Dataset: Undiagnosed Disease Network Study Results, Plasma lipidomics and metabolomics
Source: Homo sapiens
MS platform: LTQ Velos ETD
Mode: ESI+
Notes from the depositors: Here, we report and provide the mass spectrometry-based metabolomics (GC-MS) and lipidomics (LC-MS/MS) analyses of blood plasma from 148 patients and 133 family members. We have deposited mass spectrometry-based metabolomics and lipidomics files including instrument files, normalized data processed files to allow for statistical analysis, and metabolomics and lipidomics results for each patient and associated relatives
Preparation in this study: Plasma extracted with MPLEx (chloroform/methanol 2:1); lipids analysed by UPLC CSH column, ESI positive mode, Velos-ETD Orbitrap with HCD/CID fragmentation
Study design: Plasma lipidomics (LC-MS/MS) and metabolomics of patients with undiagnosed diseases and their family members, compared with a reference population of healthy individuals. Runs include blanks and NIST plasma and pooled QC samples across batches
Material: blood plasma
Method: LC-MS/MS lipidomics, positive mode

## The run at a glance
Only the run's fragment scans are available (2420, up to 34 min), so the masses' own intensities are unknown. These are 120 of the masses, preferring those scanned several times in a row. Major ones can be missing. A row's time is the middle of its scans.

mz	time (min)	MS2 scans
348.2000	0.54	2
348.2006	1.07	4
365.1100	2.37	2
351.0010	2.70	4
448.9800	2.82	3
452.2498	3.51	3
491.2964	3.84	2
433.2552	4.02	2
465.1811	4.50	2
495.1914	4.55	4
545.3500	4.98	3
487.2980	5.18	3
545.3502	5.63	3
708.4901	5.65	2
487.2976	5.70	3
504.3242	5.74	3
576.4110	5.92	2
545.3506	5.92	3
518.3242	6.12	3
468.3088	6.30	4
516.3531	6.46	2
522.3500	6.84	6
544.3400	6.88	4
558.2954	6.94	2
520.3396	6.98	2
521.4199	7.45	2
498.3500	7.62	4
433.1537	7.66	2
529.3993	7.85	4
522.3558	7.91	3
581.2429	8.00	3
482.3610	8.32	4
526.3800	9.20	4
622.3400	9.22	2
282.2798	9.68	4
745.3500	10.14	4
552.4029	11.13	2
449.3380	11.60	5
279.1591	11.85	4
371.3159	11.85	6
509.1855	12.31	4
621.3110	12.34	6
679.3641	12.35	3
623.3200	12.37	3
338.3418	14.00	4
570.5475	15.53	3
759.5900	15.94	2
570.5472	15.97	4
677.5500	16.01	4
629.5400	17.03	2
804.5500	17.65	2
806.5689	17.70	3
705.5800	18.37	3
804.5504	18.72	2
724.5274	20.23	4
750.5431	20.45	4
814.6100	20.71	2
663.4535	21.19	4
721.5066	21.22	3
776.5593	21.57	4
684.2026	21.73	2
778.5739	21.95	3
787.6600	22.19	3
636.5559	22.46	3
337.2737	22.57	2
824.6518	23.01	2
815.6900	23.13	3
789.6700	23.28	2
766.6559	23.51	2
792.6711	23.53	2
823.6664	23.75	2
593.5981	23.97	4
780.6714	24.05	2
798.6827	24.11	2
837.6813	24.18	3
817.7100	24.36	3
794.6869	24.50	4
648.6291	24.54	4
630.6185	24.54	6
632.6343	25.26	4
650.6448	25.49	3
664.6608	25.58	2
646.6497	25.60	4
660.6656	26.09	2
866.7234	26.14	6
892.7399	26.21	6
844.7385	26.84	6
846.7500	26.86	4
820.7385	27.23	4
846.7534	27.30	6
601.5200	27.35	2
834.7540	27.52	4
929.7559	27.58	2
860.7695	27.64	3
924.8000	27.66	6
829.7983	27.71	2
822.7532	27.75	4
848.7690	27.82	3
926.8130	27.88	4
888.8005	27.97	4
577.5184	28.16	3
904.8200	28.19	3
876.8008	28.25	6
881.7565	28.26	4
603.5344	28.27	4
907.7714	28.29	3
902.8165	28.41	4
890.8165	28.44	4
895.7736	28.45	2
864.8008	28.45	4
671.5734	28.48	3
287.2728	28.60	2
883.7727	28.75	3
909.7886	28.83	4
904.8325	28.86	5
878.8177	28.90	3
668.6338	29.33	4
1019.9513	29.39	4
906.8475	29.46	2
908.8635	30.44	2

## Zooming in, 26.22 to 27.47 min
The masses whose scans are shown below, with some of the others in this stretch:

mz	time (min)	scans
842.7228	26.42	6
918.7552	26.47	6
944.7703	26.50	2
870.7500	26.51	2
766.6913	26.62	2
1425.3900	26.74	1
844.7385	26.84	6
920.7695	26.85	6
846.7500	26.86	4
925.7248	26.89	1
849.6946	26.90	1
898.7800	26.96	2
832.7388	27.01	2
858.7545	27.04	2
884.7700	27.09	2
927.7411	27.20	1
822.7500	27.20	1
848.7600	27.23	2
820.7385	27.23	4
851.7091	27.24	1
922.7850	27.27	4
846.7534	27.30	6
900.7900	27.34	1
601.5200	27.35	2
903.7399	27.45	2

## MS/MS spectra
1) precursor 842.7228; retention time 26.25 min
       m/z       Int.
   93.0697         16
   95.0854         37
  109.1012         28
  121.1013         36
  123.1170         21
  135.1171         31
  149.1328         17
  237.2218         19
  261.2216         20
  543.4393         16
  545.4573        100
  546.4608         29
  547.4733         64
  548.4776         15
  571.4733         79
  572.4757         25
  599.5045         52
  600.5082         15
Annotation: Lipid: TG 50:5 (C53H92O6, [M+NH4]+). Only the total of carbons and double bonds is known.
Peak assignments:
- 93.0697 C7H9+
- 95.0854 C7H11+
- 109.1012 C8H13+
- 121.1013 C9H13+
- 123.1170 C9H15+
- 135.1171 C10H15+
- 149.1328 C11H17+
- 237.2218 C16H29O+
- 261.2216 C18H29O+
- 543.4393 C35H59O4+
- 545.4573 C35H61O4+
- 547.4733 C35H63O4+
- 571.4733 C37H63O4+
- 599.5045 C39H67O4+

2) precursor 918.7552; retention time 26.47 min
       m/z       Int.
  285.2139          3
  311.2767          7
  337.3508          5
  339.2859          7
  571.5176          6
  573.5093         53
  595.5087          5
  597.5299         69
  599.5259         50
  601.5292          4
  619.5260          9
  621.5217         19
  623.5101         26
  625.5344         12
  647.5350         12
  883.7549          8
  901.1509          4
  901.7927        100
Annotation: Composition C59H100NO6+; not identified further.
Peak assignments:
- 573.5093 C34H69O6+
- 595.5087 C40H67O3+
- 597.5299 C43H67N+•
- 599.5259 C36H71O6+
- 621.5217 C42H69O3+
- 623.5101 C37H69NO6+•
- 625.5344 C45H69O+

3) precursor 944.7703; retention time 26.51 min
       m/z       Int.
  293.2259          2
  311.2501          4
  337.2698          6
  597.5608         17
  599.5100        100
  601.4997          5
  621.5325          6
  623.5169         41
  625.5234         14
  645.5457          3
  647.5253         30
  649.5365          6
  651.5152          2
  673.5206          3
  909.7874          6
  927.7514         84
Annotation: Best ion formula, uncertain: C61H102NO6+. This scan alone may not settle the call.
Peak assignments:
- 597.5608 C41H73O2+
- 601.4997 C42H65O2+
- 623.5169 C45H67O+
- 625.5234 C44H67NO+•
- 647.5253 C40H71O6+

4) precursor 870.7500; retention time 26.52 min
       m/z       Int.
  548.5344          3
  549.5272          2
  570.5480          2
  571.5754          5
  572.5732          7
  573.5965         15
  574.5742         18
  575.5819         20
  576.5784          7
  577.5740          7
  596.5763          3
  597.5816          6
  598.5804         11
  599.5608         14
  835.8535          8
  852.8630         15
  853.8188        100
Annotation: Composition C55H100NO6+; not identified further. This scan alone may not settle the call. Much of the strong signal is not assigned to this ion.

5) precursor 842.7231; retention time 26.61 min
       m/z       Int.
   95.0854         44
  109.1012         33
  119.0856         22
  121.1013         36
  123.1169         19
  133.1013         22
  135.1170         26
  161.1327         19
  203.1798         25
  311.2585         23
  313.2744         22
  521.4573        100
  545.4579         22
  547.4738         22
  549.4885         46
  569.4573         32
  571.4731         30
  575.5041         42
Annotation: [M+NH4]+ of TG 50:5, C53H92O6 (rule-based lipid annotation). Sum composition; the individual chains are not resolved.
Peak assignments:
- 95.0854 C7H11+
- 109.1012 C8H13+
- 119.0856 C9H11+
- 121.1013 C9H13+
- 123.1169 C9H15+
- 133.1013 C10H13+
- 135.1170 C10H15+
- 161.1327 C12H17+
- 203.1798 C15H23+
- 311.2585 C19H35O3+
- 313.2744 C19H37O3+
- 521.4573 C33H61O4+
- 545.4579 C35H61O4+
- 547.4738 C35H63O4+
- 549.4885 C35H65O4+
- 569.4573 C37H61O4+
- 571.4731 C37H63O4+
- 575.5041 C37H67O4+

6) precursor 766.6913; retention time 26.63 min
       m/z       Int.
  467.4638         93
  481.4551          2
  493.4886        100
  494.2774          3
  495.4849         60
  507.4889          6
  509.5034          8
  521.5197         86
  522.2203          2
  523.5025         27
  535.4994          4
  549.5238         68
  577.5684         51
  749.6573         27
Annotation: Best ion formula, uncertain: C47H92NO6+. This scan alone may not settle the call.

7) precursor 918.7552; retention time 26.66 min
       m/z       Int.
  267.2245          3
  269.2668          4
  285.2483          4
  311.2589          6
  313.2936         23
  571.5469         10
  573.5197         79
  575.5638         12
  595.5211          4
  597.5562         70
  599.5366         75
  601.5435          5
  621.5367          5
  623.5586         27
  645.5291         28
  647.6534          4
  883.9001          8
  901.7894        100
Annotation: Best ion formula, uncertain: C59H100NO6+.

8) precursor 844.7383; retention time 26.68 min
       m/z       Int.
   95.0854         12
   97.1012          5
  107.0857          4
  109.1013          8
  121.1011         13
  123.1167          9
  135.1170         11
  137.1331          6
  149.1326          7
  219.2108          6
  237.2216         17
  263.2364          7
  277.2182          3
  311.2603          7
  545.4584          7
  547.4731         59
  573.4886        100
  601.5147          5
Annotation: triacylglycerol; TG 50:4; C53H94O6; [M+NH4]+.
Peak assignments:
- 95.0854 C7H11+
- 97.1012 C7H13+
- 107.0857 C8H11+
- 109.1013 C8H13+
- 121.1011 C9H13+
- 123.1167 C9H15+
- 135.1170 C10H15+
- 137.1331 C10H17+
- 149.1326 C11H17+
- 219.2108 C16H27+
- 237.2216 C16H29O+
- 263.2364 C18H31O+
- 545.4584 C35H61O4+
- 547.4731 C35H63O4+
- 573.4886 C37H65O4+

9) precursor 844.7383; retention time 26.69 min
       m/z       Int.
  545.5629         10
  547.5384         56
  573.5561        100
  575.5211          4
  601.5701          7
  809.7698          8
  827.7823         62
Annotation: Composition C53H98NO6+; not identified further. This scan alone may not settle the call. Much of the strong signal is not assigned to this ion.

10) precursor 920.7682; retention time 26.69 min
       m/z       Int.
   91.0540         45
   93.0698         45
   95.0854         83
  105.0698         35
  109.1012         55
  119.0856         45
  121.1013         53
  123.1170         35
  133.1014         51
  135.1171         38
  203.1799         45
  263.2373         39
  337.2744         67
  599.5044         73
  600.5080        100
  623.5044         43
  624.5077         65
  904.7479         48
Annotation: triacylglycerol; TG 56:8; C59H98O6; [M+NH4]+.
Peak assignments:
- 91.0540 C7H7+
- 93.0698 C7H9+
- 95.0854 C7H11+
- 105.0698 C8H9+
- 109.1012 C8H13+
- 119.0856 C9H11+
- 121.1013 C9H13+
- 123.1170 C9H15+
- 133.1014 C10H13+
- 135.1171 C10H15+
- 203.1799 C15H23+
- 263.2373 C18H31O+
- 337.2744 C21H37O3+
- 599.5044 C39H67O4+
- 623.5044 C41H67O4+
- 904.7479 C59H100O6+•

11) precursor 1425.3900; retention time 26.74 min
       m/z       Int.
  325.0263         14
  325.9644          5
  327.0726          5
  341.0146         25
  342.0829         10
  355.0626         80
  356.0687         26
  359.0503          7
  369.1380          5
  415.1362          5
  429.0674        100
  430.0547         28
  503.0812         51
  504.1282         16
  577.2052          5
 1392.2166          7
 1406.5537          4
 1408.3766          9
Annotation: Likely siloxane background ion. This scan alone may not settle the call.

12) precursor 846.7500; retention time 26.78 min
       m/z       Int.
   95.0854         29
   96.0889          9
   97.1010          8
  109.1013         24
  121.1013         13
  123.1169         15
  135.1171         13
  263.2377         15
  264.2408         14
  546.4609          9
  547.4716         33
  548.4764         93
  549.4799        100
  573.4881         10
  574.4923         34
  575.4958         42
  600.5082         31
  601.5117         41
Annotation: Best ion formula, uncertain: C53H98NO6+. What was isolated is the M+2 isotope of that ion.

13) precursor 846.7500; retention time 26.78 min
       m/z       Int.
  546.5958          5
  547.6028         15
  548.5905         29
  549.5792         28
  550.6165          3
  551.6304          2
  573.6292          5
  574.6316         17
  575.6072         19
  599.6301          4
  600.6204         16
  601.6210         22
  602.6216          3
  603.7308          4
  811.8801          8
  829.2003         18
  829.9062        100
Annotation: Best ion formula, uncertain: C53H100NO6+. This scan alone may not settle the call.

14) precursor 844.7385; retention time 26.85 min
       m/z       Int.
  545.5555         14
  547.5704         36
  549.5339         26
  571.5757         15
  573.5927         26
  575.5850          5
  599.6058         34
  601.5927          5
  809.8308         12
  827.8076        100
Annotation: Best ion formula, uncertain: C53H98NO6+.

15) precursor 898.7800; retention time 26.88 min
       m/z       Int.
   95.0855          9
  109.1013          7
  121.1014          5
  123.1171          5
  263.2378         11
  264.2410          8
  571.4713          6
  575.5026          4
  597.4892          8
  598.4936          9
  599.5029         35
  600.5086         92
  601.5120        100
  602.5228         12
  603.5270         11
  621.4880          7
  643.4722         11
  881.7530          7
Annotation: Composition C57H104NO6+; not identified further. This scan alone may not settle the call.

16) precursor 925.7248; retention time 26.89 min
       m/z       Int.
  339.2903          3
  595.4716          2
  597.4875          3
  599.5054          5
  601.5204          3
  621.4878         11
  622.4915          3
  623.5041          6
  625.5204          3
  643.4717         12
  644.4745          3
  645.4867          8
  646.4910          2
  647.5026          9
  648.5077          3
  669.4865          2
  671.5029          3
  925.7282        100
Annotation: Comes out with scan 10, and together they fit one molecule, C59H98O6, as [M+NH4]+ there and [M+Na]+ here. That would make the ion C59H98NaO6+.
Peak assignments:
- 339.2903 C21H39O3+
- 599.5054 C39H67O4+
- 601.5204 C39H69O4+
- 669.4865 C43H66NaO4+
- 925.7282 C59H98NaO6+ precursor

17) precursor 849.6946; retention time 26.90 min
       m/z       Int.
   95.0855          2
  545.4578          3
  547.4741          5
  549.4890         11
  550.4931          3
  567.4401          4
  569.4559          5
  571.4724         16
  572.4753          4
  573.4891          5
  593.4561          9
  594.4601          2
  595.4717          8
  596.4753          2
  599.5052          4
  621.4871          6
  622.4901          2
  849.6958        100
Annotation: This mass peaks at the same time as that of scan 8, and the two masses fit one molecule, C53H94O6, as [M+NH4]+ there and [M+Na]+ here. That would make the ion C53H94NaO6+.
Peak assignments:
- 95.0855 C7H11+
- 545.4578 C35H61O4+
- 547.4741 C35H63O4+
- 549.4890 C35H65O4+
- 573.4891 C37H65O4+
- 593.4561 C37H62NaO4+
- 599.5052 C39H67O4+
- 621.4871 C39H66NaO4+
- 849.6958 C53H94NaO6+ precursor

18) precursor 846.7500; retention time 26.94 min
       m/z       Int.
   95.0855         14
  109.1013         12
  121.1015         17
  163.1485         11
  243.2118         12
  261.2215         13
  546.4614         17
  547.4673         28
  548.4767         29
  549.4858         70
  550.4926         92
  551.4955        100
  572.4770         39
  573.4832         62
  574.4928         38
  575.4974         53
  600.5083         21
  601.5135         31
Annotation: Best ion formula, uncertain: C53H100NO6+.

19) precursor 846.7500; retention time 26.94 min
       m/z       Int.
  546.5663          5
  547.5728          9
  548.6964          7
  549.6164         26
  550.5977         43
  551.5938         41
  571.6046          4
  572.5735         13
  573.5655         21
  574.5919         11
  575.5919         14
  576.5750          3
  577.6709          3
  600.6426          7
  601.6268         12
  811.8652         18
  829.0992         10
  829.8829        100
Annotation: Best ion formula, uncertain: C53H98NO6+. What was isolated is the M+2 isotope of that ion.

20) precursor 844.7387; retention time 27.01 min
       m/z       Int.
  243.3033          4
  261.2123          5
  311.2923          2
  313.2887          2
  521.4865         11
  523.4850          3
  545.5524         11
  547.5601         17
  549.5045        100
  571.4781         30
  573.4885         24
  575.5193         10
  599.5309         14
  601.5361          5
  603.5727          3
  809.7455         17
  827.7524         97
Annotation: Composition C53H98NO6+; not identified further. This scan alone may not settle the call.

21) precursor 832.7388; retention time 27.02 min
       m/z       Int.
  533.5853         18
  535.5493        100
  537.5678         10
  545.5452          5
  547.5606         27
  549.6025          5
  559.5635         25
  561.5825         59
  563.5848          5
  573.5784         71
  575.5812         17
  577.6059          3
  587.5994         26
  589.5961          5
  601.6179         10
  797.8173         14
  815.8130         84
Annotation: Composition C52H98NO6+; not identified further. This scan alone may not settle the call.

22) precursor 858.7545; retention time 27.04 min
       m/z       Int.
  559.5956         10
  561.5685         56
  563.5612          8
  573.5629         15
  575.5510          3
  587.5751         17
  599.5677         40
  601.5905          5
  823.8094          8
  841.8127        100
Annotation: Best ion formula, uncertain: C54H100NO6+. This scan alone may not settle the call.

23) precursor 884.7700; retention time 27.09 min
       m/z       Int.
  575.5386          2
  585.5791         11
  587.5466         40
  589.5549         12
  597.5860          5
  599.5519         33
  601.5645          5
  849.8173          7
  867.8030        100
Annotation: Best ion formula, uncertain: C56H102NO6+. Much of the strong signal is not assigned to this ion.

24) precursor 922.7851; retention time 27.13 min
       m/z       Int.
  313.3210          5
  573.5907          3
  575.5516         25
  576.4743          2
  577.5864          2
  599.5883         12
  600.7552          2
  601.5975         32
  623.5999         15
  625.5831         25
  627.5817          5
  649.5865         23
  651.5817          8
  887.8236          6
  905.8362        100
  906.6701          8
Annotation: Best ion formula, uncertain: C59H104NO6+.

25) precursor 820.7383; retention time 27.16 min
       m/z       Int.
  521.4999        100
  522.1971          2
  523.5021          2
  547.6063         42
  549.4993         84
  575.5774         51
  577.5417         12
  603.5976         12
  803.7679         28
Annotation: Best ion formula, uncertain: C51H98NO6+.

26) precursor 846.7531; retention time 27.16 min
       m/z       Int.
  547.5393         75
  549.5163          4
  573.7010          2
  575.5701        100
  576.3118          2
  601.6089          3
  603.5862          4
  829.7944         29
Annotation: Composition C53H100NO6+; not identified further. This scan alone may not settle the call. Much of the strong signal is not assigned to this ion.

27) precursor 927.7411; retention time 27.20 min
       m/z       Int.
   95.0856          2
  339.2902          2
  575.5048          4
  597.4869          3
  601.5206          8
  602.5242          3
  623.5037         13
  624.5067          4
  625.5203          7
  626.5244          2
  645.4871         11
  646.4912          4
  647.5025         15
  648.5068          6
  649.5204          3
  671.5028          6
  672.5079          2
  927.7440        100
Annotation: Best ion formula, uncertain: C59H100NaO6+.
Peak assignments:
- 95.0856 C7H11+
- 339.2902 C21H39O3+
- 575.5048 C37H67O4+
- 601.5206 C39H69O4+
- 671.5028 C43H68NaO4+
- 927.7440 C59H100NaO6+ precursor

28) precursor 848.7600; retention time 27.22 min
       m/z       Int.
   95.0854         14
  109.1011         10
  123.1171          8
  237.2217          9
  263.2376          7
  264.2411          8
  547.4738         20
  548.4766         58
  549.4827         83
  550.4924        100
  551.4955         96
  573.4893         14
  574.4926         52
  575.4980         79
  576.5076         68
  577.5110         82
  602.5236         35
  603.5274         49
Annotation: Composition C53H100NO6+; not identified further. What was isolated is the M+2 isotope of that ion.

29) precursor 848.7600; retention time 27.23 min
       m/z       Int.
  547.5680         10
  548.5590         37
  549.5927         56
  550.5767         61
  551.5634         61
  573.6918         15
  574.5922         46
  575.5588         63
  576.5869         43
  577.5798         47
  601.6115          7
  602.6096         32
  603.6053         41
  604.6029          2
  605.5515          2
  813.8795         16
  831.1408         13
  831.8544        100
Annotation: Best ion formula, uncertain: C53H100NO6+. What was isolated is the M+2 isotope of that ion.

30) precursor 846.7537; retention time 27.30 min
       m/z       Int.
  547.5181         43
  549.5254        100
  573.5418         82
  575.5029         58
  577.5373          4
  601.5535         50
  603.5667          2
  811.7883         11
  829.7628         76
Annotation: Likely formula C53H96O6 ([M+NH4]+, ion C53H100NO6+).

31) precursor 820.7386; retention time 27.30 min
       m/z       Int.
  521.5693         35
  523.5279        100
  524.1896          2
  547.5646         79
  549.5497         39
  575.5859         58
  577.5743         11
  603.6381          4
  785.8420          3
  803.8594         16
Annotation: Composition C51H98NO6+; not identified further. This scan alone may not settle the call.

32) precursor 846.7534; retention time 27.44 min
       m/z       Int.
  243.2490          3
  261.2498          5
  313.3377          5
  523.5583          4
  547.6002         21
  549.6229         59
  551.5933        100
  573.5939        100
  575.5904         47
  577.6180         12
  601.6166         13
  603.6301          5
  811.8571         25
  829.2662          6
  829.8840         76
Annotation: Best ion formula, uncertain: C53H100NO6+. This scan alone may not settle the call.

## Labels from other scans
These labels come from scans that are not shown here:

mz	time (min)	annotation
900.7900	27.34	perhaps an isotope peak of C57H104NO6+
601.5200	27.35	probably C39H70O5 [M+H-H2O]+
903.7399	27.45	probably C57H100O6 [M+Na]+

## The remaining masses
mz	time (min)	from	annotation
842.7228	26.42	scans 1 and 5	TG 50:5, C53H92O6 [M+NH4]+
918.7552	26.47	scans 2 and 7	C59H100NO6+
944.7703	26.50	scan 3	tentatively C61H102NO6+
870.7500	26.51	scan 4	probably C55H100NO6+ (the spectrum may be mixed)
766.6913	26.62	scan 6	tentatively C47H92NO6+
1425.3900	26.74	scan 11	probably a siloxane background ion
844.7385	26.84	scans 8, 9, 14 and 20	TG 50:4, C53H94O6 [M+NH4]+
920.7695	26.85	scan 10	TG 56:8, C59H98O6 [M+NH4]+
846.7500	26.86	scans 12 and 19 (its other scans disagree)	perhaps an isotope peak of C53H98NO6+
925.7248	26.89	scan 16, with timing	probably [M+Na]+ of the molecule that gives 920.7695 (TG 56:8)
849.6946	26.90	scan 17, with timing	probably [M+Na]+ of the molecule that gives 844.7385 (TG 50:4)
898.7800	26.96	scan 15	probably C57H104NO6+
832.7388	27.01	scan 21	probably C52H98NO6+
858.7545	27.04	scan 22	tentatively C54H100NO6+
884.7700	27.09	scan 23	tentatively C56H102NO6+ (the spectrum may be mixed)
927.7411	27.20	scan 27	tentatively C59H100NaO6+
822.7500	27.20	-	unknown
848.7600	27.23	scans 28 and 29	perhaps an isotope peak of C53H100NO6+
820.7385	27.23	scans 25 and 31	tentatively C51H98NO6+
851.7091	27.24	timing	probably [M+Na]+ of the molecule that gives 846.7534 (C53H96O6)
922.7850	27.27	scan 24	tentatively C59H104NO6+
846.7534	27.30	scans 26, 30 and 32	probably C53H96O6 [M+NH4]+

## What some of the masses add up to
- At 26.84 min, 2 masses probably come from one molecule, TG 50:4 (C53H94O6): 844.7385 [M+NH4]+ and 849.6946 [M+Na]+.
- At 26.85 min, 2 masses probably come from one molecule, TG 56:8 (C59H98O6): 920.7695 [M+NH4]+ and 925.7248 [M+Na]+.
- At 27.30 min, 2 masses probably come from one molecule, C53H96O6: 846.7534 [M+NH4]+ and 851.7091 [M+Na]+.